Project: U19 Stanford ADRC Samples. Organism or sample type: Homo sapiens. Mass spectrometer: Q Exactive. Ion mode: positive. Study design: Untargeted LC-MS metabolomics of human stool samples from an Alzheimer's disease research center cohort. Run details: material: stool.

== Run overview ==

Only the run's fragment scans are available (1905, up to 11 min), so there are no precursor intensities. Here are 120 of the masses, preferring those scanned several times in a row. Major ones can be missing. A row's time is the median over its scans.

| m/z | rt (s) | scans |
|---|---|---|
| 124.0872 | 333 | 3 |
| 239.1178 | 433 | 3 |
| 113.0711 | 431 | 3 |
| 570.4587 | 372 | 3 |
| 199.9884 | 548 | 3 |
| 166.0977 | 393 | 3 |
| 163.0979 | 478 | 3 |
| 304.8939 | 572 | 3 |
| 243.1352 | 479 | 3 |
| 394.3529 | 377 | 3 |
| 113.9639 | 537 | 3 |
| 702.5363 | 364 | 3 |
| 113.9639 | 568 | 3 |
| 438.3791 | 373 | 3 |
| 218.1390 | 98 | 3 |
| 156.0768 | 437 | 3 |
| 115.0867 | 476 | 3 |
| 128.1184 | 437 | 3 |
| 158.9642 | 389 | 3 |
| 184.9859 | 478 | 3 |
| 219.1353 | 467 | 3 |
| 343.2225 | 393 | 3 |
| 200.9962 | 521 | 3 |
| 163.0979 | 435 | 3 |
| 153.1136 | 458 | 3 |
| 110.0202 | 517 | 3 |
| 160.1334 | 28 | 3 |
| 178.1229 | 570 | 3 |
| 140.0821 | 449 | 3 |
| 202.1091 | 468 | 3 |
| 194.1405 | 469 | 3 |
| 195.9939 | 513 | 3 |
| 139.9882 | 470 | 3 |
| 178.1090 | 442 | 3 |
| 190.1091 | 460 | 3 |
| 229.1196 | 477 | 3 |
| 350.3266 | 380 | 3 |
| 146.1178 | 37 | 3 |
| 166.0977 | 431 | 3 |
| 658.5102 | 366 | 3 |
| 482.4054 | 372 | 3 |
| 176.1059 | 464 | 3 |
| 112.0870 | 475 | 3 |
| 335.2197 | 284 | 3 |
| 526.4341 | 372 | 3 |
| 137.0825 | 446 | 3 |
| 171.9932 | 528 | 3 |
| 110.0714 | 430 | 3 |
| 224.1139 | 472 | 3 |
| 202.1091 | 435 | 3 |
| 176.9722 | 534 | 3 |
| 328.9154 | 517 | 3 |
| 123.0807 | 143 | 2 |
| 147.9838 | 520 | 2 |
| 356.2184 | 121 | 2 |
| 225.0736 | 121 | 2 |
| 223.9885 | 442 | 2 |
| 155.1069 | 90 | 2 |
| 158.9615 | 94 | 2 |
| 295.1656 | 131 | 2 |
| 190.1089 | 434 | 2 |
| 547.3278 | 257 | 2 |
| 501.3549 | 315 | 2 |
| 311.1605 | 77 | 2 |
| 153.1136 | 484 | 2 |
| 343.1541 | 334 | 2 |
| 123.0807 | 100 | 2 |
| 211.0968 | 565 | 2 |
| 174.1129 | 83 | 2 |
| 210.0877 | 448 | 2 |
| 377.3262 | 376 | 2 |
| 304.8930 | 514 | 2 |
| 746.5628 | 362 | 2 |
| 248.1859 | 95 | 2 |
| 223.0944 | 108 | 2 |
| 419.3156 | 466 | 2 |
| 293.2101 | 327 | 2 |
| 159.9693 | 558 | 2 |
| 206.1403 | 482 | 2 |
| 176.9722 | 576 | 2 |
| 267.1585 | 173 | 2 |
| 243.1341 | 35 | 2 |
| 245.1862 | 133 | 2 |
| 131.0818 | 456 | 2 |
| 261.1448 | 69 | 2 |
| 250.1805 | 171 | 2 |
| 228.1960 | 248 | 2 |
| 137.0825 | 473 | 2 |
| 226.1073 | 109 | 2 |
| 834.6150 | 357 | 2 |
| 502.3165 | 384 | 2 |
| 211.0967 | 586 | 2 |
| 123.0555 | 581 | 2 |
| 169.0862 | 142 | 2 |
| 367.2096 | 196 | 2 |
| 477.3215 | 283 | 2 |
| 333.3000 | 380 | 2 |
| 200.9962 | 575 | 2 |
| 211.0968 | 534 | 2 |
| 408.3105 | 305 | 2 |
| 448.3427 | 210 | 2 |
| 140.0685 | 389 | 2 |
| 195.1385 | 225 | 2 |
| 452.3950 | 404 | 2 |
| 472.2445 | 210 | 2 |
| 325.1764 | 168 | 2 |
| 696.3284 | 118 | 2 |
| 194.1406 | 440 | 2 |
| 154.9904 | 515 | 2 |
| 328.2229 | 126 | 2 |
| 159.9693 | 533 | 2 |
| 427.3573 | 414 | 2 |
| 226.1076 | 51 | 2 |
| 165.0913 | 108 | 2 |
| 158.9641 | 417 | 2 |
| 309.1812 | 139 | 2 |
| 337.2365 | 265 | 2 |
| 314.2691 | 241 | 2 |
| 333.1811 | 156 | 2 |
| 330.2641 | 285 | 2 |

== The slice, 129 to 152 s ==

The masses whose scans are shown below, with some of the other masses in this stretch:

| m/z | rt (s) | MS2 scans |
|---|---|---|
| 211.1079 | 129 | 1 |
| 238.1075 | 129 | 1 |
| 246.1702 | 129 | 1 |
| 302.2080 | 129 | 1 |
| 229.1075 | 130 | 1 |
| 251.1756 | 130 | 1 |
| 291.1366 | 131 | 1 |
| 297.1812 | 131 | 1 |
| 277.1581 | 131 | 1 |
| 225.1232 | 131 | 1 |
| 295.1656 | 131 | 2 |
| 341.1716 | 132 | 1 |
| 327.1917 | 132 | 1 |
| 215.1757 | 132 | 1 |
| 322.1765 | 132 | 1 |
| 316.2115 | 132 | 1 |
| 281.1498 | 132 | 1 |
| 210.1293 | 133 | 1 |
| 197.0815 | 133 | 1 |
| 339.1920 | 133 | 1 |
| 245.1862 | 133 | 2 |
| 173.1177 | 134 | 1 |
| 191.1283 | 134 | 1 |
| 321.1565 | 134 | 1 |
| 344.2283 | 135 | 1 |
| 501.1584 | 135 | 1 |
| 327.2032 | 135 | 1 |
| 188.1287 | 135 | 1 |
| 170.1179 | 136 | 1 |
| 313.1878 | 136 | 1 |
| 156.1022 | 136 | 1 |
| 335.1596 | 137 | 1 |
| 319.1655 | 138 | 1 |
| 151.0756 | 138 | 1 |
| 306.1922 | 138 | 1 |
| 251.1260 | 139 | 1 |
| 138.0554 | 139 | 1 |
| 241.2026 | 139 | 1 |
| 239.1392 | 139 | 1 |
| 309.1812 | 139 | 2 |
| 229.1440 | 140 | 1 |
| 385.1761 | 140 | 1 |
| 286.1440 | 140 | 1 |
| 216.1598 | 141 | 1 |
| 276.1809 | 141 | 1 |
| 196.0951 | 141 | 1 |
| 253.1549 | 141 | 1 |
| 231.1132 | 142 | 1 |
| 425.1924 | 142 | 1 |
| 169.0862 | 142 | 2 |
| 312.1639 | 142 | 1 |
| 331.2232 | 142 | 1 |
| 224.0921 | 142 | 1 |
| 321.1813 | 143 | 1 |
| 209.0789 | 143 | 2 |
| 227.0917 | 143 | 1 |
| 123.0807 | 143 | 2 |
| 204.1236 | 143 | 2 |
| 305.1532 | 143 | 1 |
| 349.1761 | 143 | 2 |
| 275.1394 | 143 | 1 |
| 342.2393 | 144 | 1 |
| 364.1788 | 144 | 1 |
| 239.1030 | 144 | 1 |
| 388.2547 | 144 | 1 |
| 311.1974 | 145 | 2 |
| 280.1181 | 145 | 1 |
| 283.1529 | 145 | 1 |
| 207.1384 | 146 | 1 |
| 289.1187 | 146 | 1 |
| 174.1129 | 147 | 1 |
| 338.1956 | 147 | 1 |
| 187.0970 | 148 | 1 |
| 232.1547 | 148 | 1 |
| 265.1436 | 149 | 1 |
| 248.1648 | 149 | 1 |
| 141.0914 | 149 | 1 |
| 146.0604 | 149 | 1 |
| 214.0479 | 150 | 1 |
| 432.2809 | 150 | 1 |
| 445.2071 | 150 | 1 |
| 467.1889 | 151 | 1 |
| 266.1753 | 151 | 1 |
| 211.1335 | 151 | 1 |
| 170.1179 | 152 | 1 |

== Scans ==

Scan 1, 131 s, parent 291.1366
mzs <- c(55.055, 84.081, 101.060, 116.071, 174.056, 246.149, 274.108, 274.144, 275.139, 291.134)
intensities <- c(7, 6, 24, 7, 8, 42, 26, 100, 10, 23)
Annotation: Low-mass fragments fit 116.071 C5H10NO2+, 101.060 C5H9O2+, 84.081 C5H10N+, 55.055 C4H7+.

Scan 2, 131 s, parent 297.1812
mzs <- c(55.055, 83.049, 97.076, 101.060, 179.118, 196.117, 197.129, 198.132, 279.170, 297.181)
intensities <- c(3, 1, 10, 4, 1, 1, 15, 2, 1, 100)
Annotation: Tentative composition C15H25N2O4+. (p = 0.81).
Annotated peaks: 55.055 C4H7+; 83.049 C5H7O+; 97.076 C5H9N2+; 101.060 C5H9O2+; 197.129 C10H17N2O2+; 297.181 C15H25N2O4+ precursor

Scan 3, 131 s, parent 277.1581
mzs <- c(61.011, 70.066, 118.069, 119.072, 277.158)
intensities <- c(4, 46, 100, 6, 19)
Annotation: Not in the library, but it fragments like Met-Leu (CSCCC(N)C(=O)NC(CC(C)C)C(=O)O) offset by +14.0157 = +CH2. Ion C12H25N2O3S+, neutral C12H24N2O3S. Probably one more CH2 (methylated form or homolog); the site is not known. The formula is firmer than the structure.
Annotated peaks: 61.011 C2H5S+; 70.066 C4H8N+; 118.069 C5H12NS+; 277.158 C12H25N2O3S+ precursor

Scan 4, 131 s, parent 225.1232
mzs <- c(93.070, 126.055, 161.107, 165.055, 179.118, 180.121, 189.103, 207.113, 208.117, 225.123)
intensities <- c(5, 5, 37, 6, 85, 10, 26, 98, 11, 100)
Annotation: Likely formula C11H16N2O3 ([M+H]+, ion C11H17N2O3+). (p = 0.96).
Annotated peaks: 93.070 C7H9+; 126.055 C6H8NO2+ loss of C5H9NO; 161.107 C10H13N2+ loss of CH2O2 + H2O; 165.055 C9H9O3+ loss of C2H8N2; 179.118 C10H15N2O+ loss of CH2O2; 189.103 C11H13N2O+ loss of 2 H2O; 207.113 C11H15N2O2+ loss of H2O; 225.123 C11H17N2O3+ precursor

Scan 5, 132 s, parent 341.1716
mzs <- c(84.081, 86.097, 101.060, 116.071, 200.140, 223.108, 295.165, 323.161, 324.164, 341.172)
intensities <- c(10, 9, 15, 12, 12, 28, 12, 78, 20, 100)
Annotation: Likely formula C16H24N2O6 ([M+H]+, ion C16H25N2O6+). (p = 0.72).
Annotated peaks: 84.081 C5H10N+; 86.097 C5H12N+; 101.060 C5H9O2+; 116.071 C5H10NO2+; 223.108 C11H15N2O3+; 295.165 C15H23N2O4+ loss of CH2O2; 323.161 C16H23N2O5+ loss of H2O; 341.172 C16H25N2O6+ precursor
Structure candidates for C16H24N2O6 [M+H]+, most likely first: Miridesap, O=C(O)C1CCCN1C(=O)CCCCC(=O)N1CCCC1C(=O)O, p=0.14; CC(C)C1C(=O)N2CCCC2C2(O)OC(C(=O)O)(C(C)C)C(=O)N12, p=0.03; none of these, p=0.83

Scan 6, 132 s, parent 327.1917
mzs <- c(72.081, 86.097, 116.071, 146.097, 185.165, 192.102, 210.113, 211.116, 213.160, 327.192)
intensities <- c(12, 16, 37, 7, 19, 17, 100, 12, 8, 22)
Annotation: Tentative composition C16H27N2O5+. (p = 0.71).
Annotated peaks: 72.081 C4H10N+; 86.097 C5H12N+; 116.071 C5H10NO2+; 146.097 C10H12N+; 185.165 C10H21N2O+; 192.102 C11H14NO2+; 210.113 C11H16NO3+; 213.160 C11H21N2O2+; 327.192 C16H27N2O5+ precursor

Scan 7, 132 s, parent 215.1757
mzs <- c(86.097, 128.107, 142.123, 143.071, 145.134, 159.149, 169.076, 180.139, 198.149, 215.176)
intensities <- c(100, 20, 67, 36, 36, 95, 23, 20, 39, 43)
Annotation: Likely formula C11H22N2O2 ([M+H]+, ion C11H23N2O2+). (p = 0.96). Likely class: Carboxylic acids and derivatives.
Annotated peaks: 86.097 C5H12N+; 128.107 C7H14NO+ loss of C4H9NO; 142.123 C8H16NO+ loss of C3H7NO; 145.134 C7H17N2O+ loss of C4H6O; 159.149 C8H19N2O+ loss of C3H4O; 180.139 C11H18NO+ loss of H2O + NH3; 198.149 C11H20NO2+ loss of NH3; 215.176 C11H23N2O2+ precursor
Structure candidates for C11H22N2O2 [M+H]+, most likely first: N-[5-(propanoylamino)pentyl]propanamide, CCC(=O)NCCCCCNC(=O)CC, p=0.48; none of these, p=0.52

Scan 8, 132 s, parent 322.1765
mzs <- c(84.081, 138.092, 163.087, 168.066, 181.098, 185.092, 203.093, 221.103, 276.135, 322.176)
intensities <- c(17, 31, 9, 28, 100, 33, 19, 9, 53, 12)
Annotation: Tentative composition C16H24N3O4+. Another ion of the same compound would help confirm this. (p = 0.76).
Annotated peaks: 84.081 C5H10N+; 138.092 C8H12NO+; 163.087 C9H11N2O+; 168.066 C8H10NO3+; 181.098 C9H13N2O2+; 185.092 C8H13N2O3+; 276.135 C14H18N3O3+ loss of C2H6O; 322.176 C16H24N3O4+ precursor

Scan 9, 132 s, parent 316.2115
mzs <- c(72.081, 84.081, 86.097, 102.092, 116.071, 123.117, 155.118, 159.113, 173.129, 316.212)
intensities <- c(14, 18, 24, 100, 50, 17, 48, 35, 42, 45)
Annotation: Likely formula C16H29NO5 ([M+H]+, ion C16H30NO5+). This scan alone may not settle the call. (p = 0.73).
Annotated peaks: 72.081 C4H10N+; 84.081 C5H10N+; 86.097 C5H12N+; 102.092 C5H12NO+; 116.071 C5H10NO2+; 123.117 C9H15+; 316.212 C16H30NO5+ precursor
Structure candidates for C16H29NO5 [M+H]+, most likely first: COC(=O)CCC(=O)OCCN1C(C)(C)CC(O)CC1(C)C, p=0.11; none of these, p=0.89

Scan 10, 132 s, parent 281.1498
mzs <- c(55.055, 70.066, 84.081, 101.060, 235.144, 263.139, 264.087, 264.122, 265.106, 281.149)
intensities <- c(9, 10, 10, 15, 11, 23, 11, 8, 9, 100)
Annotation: Likely formula C14H20N2O4 ([M+H]+, ion C14H21N2O4+). (p = 0.84).
Annotated peaks: 55.055 C4H7+; 70.066 C4H8N+; 84.081 C5H10N+; 101.060 C5H9O2+; 235.144 C13H19N2O2+ loss of CH2O2; 263.139 C14H19N2O3+ loss of H2O; 264.122 C14H18NO4+ loss of NH3; 281.149 C14H21N2O4+ precursor
Structure candidates for C14H20N2O4 [M+H]+, most likely first: 2-(5-aminopentanoylamino)-3-(4-hydroxyphenyl)propanoic acid, NCCCCC(=O)NC(Cc1ccc(O)cc1)C(=O)O, p=0.07; CC(=O)C(C=NCCN=CC(C(C)=O)=C(C)O)=C(C)O, p=0.06; none of these, p=0.87

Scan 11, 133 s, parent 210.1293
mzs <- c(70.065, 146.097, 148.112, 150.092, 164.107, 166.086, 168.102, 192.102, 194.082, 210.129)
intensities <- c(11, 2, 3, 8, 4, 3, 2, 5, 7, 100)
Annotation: Likely formula C12H16FNO ([M+H]+, ion C12H17FNO+). This scan alone may not settle the call. (p = 0.85).
Annotated peaks: 70.065 C4H8N+; 146.097 C10H12N+ loss of C2H5FO; 148.112 C10H14N+ loss of C2H3FO; 150.092 C9H12NO+ loss of C3H5F; 164.107 C10H14NO+ loss of C2H3F; 210.129 C12H17FNO+ precursor
Structure candidates for C12H16FNO [M+H]+, most likely first: [(3S,4R)-4-(4-fluorophenyl)piperidin-3-yl]methanol, OCC1CNCCC1c1ccc(F)cc1, p=0.15; none of these, p=0.85

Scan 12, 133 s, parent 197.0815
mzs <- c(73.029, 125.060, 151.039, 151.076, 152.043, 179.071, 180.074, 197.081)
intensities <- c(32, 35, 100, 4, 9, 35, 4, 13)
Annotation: [M+H]+ of C10H12O4; best candidate, uncertain: beta-Hydroxypropiovanillone, COc1cc(C(=O)CCO)ccc1O. (p = 0.57).
Annotated peaks: 73.029 C3H5O2+; 125.060 C7H9O2+ loss of C3H4O2; 151.039 C8H7O3+ loss of C2H6O; 151.076 C9H11O2+ loss of CH2O2; 179.071 C10H11O3+ loss of H2O; 197.081 C10H13O4+ precursor
Structure candidates for C10H12O4 [M+H]+, most likely first: beta-Hydroxypropiovanillone, COc1cc(C(=O)CCO)ccc1O, p=0.57; 3-hydroxy-1-(3-hydroxy-4-methoxyphenyl)propan-1-one, COc1ccc(C(=O)CCO)cc1O, p=0.03; none of these, p=0.40

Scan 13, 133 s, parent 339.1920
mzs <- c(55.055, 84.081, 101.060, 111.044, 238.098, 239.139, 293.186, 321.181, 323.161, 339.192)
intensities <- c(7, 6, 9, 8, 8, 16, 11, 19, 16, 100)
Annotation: Likely formula C17H26N2O5 ([M+H]+, ion C17H27N2O5+). (p = 0.80).
Annotated peaks: 55.055 C4H7+; 84.081 C5H10N+; 101.060 C5H9O2+; 111.044 C6H7O2+; 239.139 C12H19N2O3+; 293.186 C16H25N2O3+ loss of CH2O2; 321.181 C17H25N2O4+ loss of H2O; 323.161 C16H23N2O5+ loss of CH4; 339.192 C17H27N2O5+ precursor
Structure candidates for C17H26N2O5 [M+H]+, most likely first: OCc1ccc(CNC2C3COC(O3)C(N3CCCCC3)C2O)o1, p=0.06; O=C(CC1CCC(NC(=O)C2CCC2)C(C(=O)O)O1)NCC1CC1 (in silico), p=0.05; COC(=O)c1ccc(OCC(O)CN2CCN(CCO)CC2)cc1, p=0.05; none of these, p=0.84

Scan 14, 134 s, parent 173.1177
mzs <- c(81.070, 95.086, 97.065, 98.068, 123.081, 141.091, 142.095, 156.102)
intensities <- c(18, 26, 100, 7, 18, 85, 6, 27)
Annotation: Likely formula C9H16O3 ([M+H]+, ion C9H17O3+). (p = 0.96).
Annotated peaks: 81.070 C6H9+ loss of C3H8O3; 95.086 C7H11+ loss of C2H6O3; 97.065 C6H9O+ loss of C3H8O2; 123.081 C8H11O+; 141.091 C8H13O2+ loss of CH4O
Structure candidates for C9H16O3 [M+H]+, most likely first: methyl 3-(oxan-3-yl)propanoate, COC(=O)CCC1CCCOC1, p=0.11; none of these, p=0.89

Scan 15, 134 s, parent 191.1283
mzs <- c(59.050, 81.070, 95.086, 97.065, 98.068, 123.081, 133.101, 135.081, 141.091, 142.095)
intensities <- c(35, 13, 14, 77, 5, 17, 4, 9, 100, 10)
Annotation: Likely formula C9H18O4 ([M+H]+, ion C9H19O4+). (p = 0.96).
Annotated peaks: 59.050 C3H7O+; 81.070 C6H9+; 95.086 C7H11+; 97.065 C6H9O+; 123.081 C8H11O+; 141.091 C8H13O2+
Structure candidates for C9H18O4 [M+H]+, most likely first: 2-(methoxymethyl)-4,6-dimethyloxane-3,5-diol, COCC1OC(C)C(O)C(C)C1O, p=0.04; methyl (6S)-6,8-dihydroxyoctanoate, COC(=O)CCCCC(O)CCO, p=0.04; 2-(methoxymethyl)-5,6-dimethyloxane-3,4-diol, COCC1OC(C)C(C)C(O)C1O, p=0.04; none of these, p=0.88

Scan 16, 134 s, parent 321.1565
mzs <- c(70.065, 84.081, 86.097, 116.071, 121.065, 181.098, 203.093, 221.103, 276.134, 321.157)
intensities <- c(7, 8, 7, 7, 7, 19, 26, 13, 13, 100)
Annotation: Precursor loses CH3NO to 276.134. Candidate ion formulas, none certain: C15H21N4O4+ 0.65. The first would be C15H20N4O4 as [M+H]+. If C15H21N4O4+: assigned ions: 276.134 C14H18N3O3+, 221.103 C10H13N4O2+, 203.093 C10H11N4O+, 181.098 C9H13N2O2+, 121.065 C8H9O+, 116.071 C5H10NO2+, 86.097 C5H12N+, 84.081 C5H10N+, 70.065 C4H8N+.

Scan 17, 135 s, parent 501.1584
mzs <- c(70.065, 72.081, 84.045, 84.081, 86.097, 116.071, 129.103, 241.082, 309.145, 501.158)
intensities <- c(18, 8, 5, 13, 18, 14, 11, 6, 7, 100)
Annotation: Low-mass fragments fit 129.103 C6H13N2O+, 116.071 C5H10NO2+, 86.097 C5H12N+, 84.081 C5H10N+, 84.045 C4H6NO+, 72.081 C4H10N+, 70.065 C4H8N+. Often a marker: 86.097 (leucine or isoleucine immonium), 84.081 (lysine or pipecolate immonium), 84.045 (glutamate or glutamine fragment); isomers are possible.

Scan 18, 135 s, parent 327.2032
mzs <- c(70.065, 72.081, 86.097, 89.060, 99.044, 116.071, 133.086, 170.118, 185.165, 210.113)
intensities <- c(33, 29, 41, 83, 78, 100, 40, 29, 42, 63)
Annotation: Candidate ion formulas, none certain: C15H27N4O4+ 0.55. The first would be C15H26N4O4 as [M+H]+. If C15H27N4O4+: fragment formulas: 210.113 C11H16NO3+, 185.165 C10H21N2O+, 170.118 C9H16NO2+, 116.071 C5H10NO2+, 99.044 C5H7O2+, 86.097 C5H12N+, 72.081 C4H10N+, 70.065 C4H8N+.

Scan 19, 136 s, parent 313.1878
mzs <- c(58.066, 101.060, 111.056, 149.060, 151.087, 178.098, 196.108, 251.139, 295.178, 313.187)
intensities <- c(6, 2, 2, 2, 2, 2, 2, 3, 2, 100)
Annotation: Tentative composition C14H25N4O4+. (p = 0.63).
Annotated peaks: 58.066 C3H8N+; 101.060 C5H9O2+; 111.056 C5H7N2O+; 149.060 C9H9O2+; 151.087 C8H11N2O+; 178.098 C9H12N3O+; 196.108 C9H14N3O2+; 251.139 C13H19N2O3+ loss of CH6N2O; 313.187 C14H25N4O4+ precursor

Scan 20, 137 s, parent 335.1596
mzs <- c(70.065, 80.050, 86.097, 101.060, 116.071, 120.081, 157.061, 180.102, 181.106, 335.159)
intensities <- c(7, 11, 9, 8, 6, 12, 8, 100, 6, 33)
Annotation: Likely formula C17H22N2O5 ([M+H]+, ion C17H23N2O5+). This scan alone may not settle the call. (p = 0.74).
Annotated peaks: 70.065 C4H8N+; 80.050 C5H6N+; 86.097 C5H12N+; 101.060 C5H9O2+; 116.071 C5H10NO2+; 120.081 C8H10N+; 157.061 C6H9N2O3+; 180.102 C10H14NO2+; 335.159 C17H23N2O5+ precursor

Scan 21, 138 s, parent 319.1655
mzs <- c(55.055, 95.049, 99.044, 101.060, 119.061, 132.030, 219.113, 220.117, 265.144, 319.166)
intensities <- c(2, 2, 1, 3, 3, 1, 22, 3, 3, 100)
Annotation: Tentative composition C17H23N2O4+. This spectrum alone may not be enough to confirm it. (p = 0.56).
Annotated peaks: 55.055 C4H7+; 95.049 C6H7O+; 99.044 C5H7O2+; 101.060 C5H9O2+; 119.061 C7H7N2+; 132.030 C4H6NO4+; 219.113 C12H15N2O2+; 265.144 C15H21O4+ loss of C2H2N2; 319.166 C17H23N2O4+ precursor

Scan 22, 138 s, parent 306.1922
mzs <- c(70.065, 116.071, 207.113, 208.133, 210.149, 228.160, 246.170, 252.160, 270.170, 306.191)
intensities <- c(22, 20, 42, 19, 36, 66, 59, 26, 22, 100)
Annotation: Tentative composition C14H28NO6+. This scan alone may not settle the call. (p = 0.85).
Annotated peaks: 208.133 C12H18NO2+; 210.149 C12H20NO2+; 228.160 C12H22NO3+ loss of C2H6O3; 246.170 C12H24NO4+ loss of C2H4O2; 252.160 C14H22NO3+ loss of 3 H2O; 270.170 C14H24NO4+ loss of 2 H2O; 306.191 C14H28NO6+ precursor

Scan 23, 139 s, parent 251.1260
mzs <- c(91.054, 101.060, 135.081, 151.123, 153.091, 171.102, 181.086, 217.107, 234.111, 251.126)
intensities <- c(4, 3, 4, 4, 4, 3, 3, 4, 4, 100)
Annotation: Likely formula C12H20O4 ([M+Na]+, ion C12H20NaO4+). Another ion of the same compound would help confirm this. (p = 0.90).
Annotated peaks: 91.054 C7H7+; 101.060 C5H9O2+; 135.081 C9H11O+; 153.091 C9H13O2+ loss of C3H7NaO2; 171.102 C9H15O3+ loss of C3H5NaO; 181.086 C10H13O3+; 251.126 C12H20NaO4+ precursor

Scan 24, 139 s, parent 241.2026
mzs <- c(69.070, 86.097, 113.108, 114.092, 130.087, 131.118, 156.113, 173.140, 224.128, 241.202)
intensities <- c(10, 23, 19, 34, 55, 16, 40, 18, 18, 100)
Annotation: Likely formula C12H24N4O ([M+H]+, ion C12H25N4O+). (p = 0.89). Likely class: Carboxylic acids and derivatives.
Annotated peaks: 69.070 C5H9+; 86.097 C5H12N+; 113.108 C6H13N2+; 114.092 C6H12NO+; 131.118 C6H15N2O+; 156.113 C7H14N3O+ loss of C5H11N; 173.140 C7H17N4O+ loss of C5H8; 241.202 C12H25N4O+ precursor
Structure candidates for C12H24N4O [M+H]+, most likely first: CC(=O)NCCCCNC(N)=NCC=C(C)C, p=0.53; CC(=O)NCCCCN(CC=C(C)C)C(=N)N, p=0.13; CC(=O)NCCCCN(C=NN)CC=C(C)C, p=0.03; none of these, p=0.31

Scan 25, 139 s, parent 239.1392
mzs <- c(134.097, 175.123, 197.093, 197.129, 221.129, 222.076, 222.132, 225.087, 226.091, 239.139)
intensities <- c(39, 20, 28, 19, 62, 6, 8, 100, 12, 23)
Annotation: Composition C12H19N2O3+; not identified further. (p = 1.00).
Annotated peaks: 134.097 C9H12N+; 175.123 C11H15N2+ loss of CH2O2 + H2O; 197.093 C9H13N2O3+ loss of C3H6; 197.129 C10H17N2O2+ loss of C2H2O; 221.129 C12H17N2O2+ loss of H2O; 239.139 C12H19N2O3+ precursor

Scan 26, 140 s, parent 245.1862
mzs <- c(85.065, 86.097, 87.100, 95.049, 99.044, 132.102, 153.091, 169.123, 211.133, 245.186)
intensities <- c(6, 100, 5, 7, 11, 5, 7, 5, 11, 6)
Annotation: Likely formula C12H24N2O3 ([M+H]+, ion C12H25N2O3+). (p = 0.97).
Annotated peaks: 85.065 C5H9O+; 86.097 C5H12N+; 95.049 C6H7O+; 99.044 C5H7O2+; 132.102 C6H14NO2+; 153.091 C9H13O2+; 169.123 C10H17O2+ loss of C2H8N2O; 245.186 C12H25N2O3+ precursor
Structure candidates for C12H24N2O3 [M+H]+, most likely first: H-Leu-Ile-OH, CCC(C)C(NC(=O)C(N)CC(C)C)C(=O)O, p=0.06; Leucylleucine, CC(C)CC(N)C(=O)NC(CC(C)C)C(=O)O, p=0.05; none of these, p=0.89

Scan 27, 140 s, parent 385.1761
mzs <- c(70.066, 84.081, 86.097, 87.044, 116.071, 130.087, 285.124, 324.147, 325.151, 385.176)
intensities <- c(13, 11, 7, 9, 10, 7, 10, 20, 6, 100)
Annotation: Likely formula C21H24N2O5 ([M+H]+, ion C21H25N2O5+). (p = 0.82).
Annotated peaks: 70.066 C4H8N+; 84.081 C5H10N+; 86.097 C5H12N+; 87.044 C4H7O2+; 116.071 C5H10NO2+; 130.087 C6H12NO2+; 285.124 C16H17N2O3+; 324.147 C19H20N2O3+•; 385.176 C21H25N2O5+ precursor

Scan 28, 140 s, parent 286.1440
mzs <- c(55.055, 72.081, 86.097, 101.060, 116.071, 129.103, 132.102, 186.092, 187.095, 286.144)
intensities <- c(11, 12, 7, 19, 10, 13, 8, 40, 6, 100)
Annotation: Likely formula C17H19NO3 ([M+H]+, ion C17H20NO3+). (p = 0.80).
Annotated peaks: 55.055 C4H7+; 72.081 C4H10N+; 86.097 C5H12N+; 101.060 C5H9O2+; 116.071 C5H10NO2+; 132.102 C6H14NO2+; 186.092 C12H12NO+; 286.144 C17H20NO3+ precursor

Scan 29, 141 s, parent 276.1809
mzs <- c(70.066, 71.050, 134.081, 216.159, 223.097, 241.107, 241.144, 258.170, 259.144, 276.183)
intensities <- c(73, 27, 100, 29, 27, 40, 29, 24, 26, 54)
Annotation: Precursor loses H2O to 258.170, H2O + NH3 to 241.144, C2H4O2 to 216.159. Low-mass fragments fit 134.081 C5H12NO3+, 71.050 C4H7O+, 70.066 C4H8N+. Often a marker: 70.066 (proline immonium); isomers are possible.

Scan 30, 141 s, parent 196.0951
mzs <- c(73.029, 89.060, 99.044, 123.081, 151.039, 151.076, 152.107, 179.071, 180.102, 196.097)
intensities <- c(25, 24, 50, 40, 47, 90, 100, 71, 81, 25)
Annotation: Likely formula C10H13NO3 ([M+H]+, ion C10H14NO3+). (p = 0.73).
Annotated peaks: 73.029 C3H5O2+; 89.060 C4H9O2+; 99.044 C5H7O2+ loss of C5H7NO; 123.081 C8H11O+ loss of C2H3NO2; 151.039 C8H7O3+ loss of C2H7N; 151.076 C9H11O2+ loss of CH3NO; 152.107 C9H14NO+ loss of CO2; 179.071 C10H11O3+ loss of NH3; 196.097 C10H14NO3+ precursor

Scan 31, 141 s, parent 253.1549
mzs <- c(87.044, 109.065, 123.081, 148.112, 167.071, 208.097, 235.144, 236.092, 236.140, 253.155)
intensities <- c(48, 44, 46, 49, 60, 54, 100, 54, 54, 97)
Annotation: Tentative composition C13H21N2O3+. (p = 0.76).
Annotated peaks: 87.044 C4H7O2+; 109.065 C7H9O+; 123.081 C8H11O+; 148.112 C10H14N+; 167.071 C9H11O3+ loss of C4H10N2; 208.097 C11H14NO3+ loss of C2H7N; 235.144 C13H19N2O2+ loss of H2O; 253.155 C13H21N2O3+ precursor

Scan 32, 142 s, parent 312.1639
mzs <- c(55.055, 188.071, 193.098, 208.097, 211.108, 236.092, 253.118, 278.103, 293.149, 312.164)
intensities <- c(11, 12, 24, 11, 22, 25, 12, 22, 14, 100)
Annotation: Low-mass fragments fit 55.055 C4H7+.

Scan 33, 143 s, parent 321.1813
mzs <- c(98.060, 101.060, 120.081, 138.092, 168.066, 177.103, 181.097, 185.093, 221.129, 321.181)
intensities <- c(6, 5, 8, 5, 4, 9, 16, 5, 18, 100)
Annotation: Tentative composition C17H25N2O4+. Another ion of the same compound would help confirm this. (p = 0.67).
Annotated peaks: 98.060 C5H8NO+; 101.060 C5H9O2+; 120.081 C8H10N+; 138.092 C8H12NO+; 168.066 C8H10NO3+; 177.103 C10H13N2O+; 181.097 C9H13N2O2+; 185.093 C8H13N2O3+; 221.129 C12H17N2O2+; 321.181 C17H25N2O4+ precursor

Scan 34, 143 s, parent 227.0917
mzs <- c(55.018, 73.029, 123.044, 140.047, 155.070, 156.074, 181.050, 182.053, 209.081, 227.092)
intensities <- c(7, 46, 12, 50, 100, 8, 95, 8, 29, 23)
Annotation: Likely COc1cc(C(=O)CCO)cc(OC)c1O (C11H14O5, [M+H]+). (p = 0.73).
Annotated peaks: 55.018 C3H3O+; 73.029 C3H5O2+; 123.044 C7H7O2+; 140.047 C7H8O3+•; 155.070 C8H11O3+ loss of C3H4O2; 181.050 C9H9O4+ loss of C2H6O; 209.081 C11H13O4+ loss of H2O; 227.092 C11H15O5+ precursor
Structure candidates for C11H14O5 [M+H]+, most likely first: COc1cc(C(=O)CCO)cc(OC)c1O, p=0.73; none of these, p=0.27

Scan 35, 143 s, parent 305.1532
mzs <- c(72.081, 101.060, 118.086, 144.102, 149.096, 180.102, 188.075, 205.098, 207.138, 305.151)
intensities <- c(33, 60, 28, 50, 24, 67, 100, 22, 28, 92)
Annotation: Candidate ion formulas, none certain: C13H25N2O4S+ 0.89. The first would be C13H24N2O4S as [M+H]+. If C13H25N2O4S+: fragment formulas: 207.138 C13H19O2+, 205.098 C11H13N2O2+, 188.075 C8H14NO2S+, 180.102 C10H14NO2+, 149.096 C10H13O+, 144.102 C7H14NO2+, 118.086 C5H12NO2+, 101.060 C5H9O2+, 72.081 C4H10N+.

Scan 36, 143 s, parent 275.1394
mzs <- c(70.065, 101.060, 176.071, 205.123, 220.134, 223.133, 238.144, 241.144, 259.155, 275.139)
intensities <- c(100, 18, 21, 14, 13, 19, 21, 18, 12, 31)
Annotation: Likely formula C15H18N2O3 ([M+H]+, ion C15H19N2O3+). This scan alone may not settle the call. (p = 0.81).
Annotated peaks: 70.065 C4H8N+; 101.060 C5H9O2+; 176.071 C10H10NO2+ loss of C5H9NO; 205.123 C13H17O2+ loss of C2H2N2O; 220.134 C13H18NO2+ loss of C2HNO; 275.139 C15H19N2O3+ precursor

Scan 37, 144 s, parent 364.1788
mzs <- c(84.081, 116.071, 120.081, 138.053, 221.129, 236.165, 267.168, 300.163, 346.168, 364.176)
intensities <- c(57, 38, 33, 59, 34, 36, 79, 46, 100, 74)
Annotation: Precursor loses H2O to 346.168, CH2O2 + H2O to 300.163. Candidate ion formulas, none certain: C16H30NO6S+ 0.55. The first would be C16H29NO6S as [M+H]+. If C16H30NO6S+: fragments: 346.168 C16H28NO5S+, 300.163 C15H26NO3S+, 236.165 C14H22NO2+, 120.081 C8H10N+, 116.071 C5H10NO2+, 84.081 C5H10N+.

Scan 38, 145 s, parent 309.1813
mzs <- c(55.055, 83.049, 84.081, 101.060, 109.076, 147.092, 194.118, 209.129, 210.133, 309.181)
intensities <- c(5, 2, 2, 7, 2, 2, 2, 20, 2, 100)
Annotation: Tentative composition C16H25N2O4+. (p = 0.58).
Annotated peaks: 55.055 C4H7+; 83.049 C5H7O+; 84.081 C5H10N+; 101.060 C5H9O2+; 109.076 C6H9N2+; 147.092 C9H11N2+; 194.118 C11H16NO2+; 209.129 C11H17N2O2+; 309.181 C16H25N2O4+ precursor

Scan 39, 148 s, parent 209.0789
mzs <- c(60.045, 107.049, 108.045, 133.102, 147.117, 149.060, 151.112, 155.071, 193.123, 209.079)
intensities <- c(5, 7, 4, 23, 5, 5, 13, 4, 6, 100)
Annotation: Low-mass fragments fit 155.071 C8H11O3+, 60.045 C2H6NO+.

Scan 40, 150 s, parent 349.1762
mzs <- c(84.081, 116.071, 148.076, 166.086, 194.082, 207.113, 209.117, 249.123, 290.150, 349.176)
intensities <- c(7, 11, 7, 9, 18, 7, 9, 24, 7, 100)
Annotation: Tentative composition C18H25N2O5+. This scan alone may not settle the call. (p = 0.72).
Annotated peaks: 84.081 C5H10N+; 116.071 C5H10NO2+; 148.076 C9H10NO+; 166.086 C9H12NO2+; 194.082 C10H12NO3+; 207.113 C11H15N2O2+; 209.117 C12H17O3+; 249.123 C13H17N2O3+; 349.176 C18H25N2O5+ precursor

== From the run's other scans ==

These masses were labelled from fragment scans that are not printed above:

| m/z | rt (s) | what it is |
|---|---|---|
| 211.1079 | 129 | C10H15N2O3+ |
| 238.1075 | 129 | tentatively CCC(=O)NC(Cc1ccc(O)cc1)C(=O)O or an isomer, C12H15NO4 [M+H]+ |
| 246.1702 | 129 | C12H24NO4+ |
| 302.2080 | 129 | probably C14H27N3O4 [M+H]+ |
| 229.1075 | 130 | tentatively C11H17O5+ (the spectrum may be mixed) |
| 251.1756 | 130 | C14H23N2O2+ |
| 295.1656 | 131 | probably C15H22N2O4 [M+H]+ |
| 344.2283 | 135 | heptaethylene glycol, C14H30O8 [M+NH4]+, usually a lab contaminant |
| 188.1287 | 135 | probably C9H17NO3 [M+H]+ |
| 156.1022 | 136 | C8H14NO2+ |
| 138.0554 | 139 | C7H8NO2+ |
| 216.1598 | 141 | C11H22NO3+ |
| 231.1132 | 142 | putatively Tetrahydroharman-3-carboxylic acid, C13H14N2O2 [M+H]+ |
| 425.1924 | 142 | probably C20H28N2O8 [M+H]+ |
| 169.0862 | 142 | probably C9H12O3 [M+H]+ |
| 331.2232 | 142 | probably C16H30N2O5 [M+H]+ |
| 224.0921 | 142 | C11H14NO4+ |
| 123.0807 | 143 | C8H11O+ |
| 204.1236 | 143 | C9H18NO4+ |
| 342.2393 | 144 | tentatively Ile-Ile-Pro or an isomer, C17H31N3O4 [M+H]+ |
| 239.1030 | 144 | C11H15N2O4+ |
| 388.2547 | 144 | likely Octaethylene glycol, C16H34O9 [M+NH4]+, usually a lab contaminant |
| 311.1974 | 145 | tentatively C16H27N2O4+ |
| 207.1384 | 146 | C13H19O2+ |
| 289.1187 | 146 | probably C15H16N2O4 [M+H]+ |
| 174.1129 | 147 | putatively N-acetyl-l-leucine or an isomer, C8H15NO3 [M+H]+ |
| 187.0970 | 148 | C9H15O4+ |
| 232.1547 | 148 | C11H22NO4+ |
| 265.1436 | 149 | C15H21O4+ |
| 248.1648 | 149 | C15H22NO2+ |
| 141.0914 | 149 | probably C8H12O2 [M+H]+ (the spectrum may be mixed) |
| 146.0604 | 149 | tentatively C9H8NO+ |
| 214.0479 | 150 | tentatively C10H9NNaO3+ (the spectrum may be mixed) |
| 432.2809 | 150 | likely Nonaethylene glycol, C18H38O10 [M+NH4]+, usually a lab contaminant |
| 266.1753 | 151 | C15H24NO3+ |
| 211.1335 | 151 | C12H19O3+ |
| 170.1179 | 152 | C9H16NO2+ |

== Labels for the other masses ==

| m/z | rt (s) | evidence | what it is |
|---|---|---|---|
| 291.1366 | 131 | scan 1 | unassigned |
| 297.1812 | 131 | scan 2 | tentatively C15H25N2O4+ |
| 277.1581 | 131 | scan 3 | C12H25N2O3S+ |
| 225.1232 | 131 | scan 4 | probably C11H16N2O3 [M+H]+ |
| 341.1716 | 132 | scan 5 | probably C16H24N2O6 [M+H]+ |
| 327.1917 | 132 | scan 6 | tentatively C16H27N2O5+ |
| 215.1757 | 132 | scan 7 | probably C11H22N2O2 [M+H]+ |
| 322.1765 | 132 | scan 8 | tentatively C16H24N3O4+ |
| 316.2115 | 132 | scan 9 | probably C16H29NO5 [M+H]+ |
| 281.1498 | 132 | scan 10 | probably C14H20N2O4 [M+H]+ |
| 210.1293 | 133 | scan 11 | probably C12H16FNO [M+H]+ |
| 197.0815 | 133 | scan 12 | tentatively beta-Hydroxypropiovanillone, C10H12O4 [M+H]+ |
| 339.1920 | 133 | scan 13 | probably C17H26N2O5 [M+H]+ |
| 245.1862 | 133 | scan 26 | probably C12H24N2O3 [M+H]+ |
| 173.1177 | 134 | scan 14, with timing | probably [M+H-H2O]+ of the molecule that gives 191.1283 (C9H18O4) |
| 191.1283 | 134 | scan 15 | probably C9H18O4 [M+H]+ |
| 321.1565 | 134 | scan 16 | unassigned |
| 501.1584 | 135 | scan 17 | unassigned |
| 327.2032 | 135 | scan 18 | unassigned |
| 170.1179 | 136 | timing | probably [M+H-H2O]+ of the molecule that gives 188.1287 (C9H17NO3) |
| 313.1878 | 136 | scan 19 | tentatively C14H25N4O4+ |
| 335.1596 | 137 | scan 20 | probably C17H22N2O5 [M+H]+ |
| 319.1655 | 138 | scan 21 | tentatively C17H23N2O4+ |
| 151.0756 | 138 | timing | probably [M+H-H2O]+ of the molecule that gives 169.0862 (C9H12O3) |
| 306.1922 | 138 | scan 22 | tentatively C14H28NO6+ |
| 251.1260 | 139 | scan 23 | probably C12H20O4 [M+Na]+ |
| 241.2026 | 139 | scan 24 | probably C12H24N4O [M+H]+ |
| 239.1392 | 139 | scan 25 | C12H19N2O3+ |
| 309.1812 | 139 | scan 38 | tentatively C16H25N2O4+ |
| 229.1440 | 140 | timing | probably [M+H]+ of the molecule that gives 251.1260 (C12H20O4) |
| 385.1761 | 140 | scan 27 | probably C21H24N2O5 [M+H]+ |
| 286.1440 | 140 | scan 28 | probably C17H19NO3 [M+H]+ |
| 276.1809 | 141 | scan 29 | unassigned |
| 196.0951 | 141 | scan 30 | probably C10H13NO3 [M+H]+ |
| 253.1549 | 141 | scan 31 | tentatively C13H21N2O3+ |
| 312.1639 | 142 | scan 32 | unassigned |
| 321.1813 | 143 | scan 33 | tentatively C17H25N2O4+ |
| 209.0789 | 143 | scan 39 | unassigned |
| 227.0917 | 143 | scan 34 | likely COc1cc(C(=O)CCO)cc(OC)c1O, C11H14O5 [M+H]+ |
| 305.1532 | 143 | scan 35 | unassigned |
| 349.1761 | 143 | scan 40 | tentatively C18H25N2O5+ |
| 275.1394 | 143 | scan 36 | probably C15H18N2O3 [M+H]+ |
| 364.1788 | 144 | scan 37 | unassigned |
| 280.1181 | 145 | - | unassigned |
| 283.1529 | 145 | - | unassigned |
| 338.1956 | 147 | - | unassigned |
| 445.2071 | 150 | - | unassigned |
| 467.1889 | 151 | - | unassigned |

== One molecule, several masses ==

- At 134 s, 2 masses probably come from one molecule, C9H18O4: 191.1283 [M+H]+ and 173.1177 [M+H-H2O]+.
- At 135 s, 2 masses probably come from one molecule, C9H17NO3: 188.1287 [M+H]+ and 170.1179 [M+H-H2O]+.
- At 139 s, 2 masses probably come from one molecule, C12H20O4: 251.1260 [M+Na]+ and 229.1440 [M+H]+.
- At 142 s, 2 masses probably come from one molecule, C9H12O3: 169.0862 [M+H]+ and 151.0756 [M+H-H2O]+.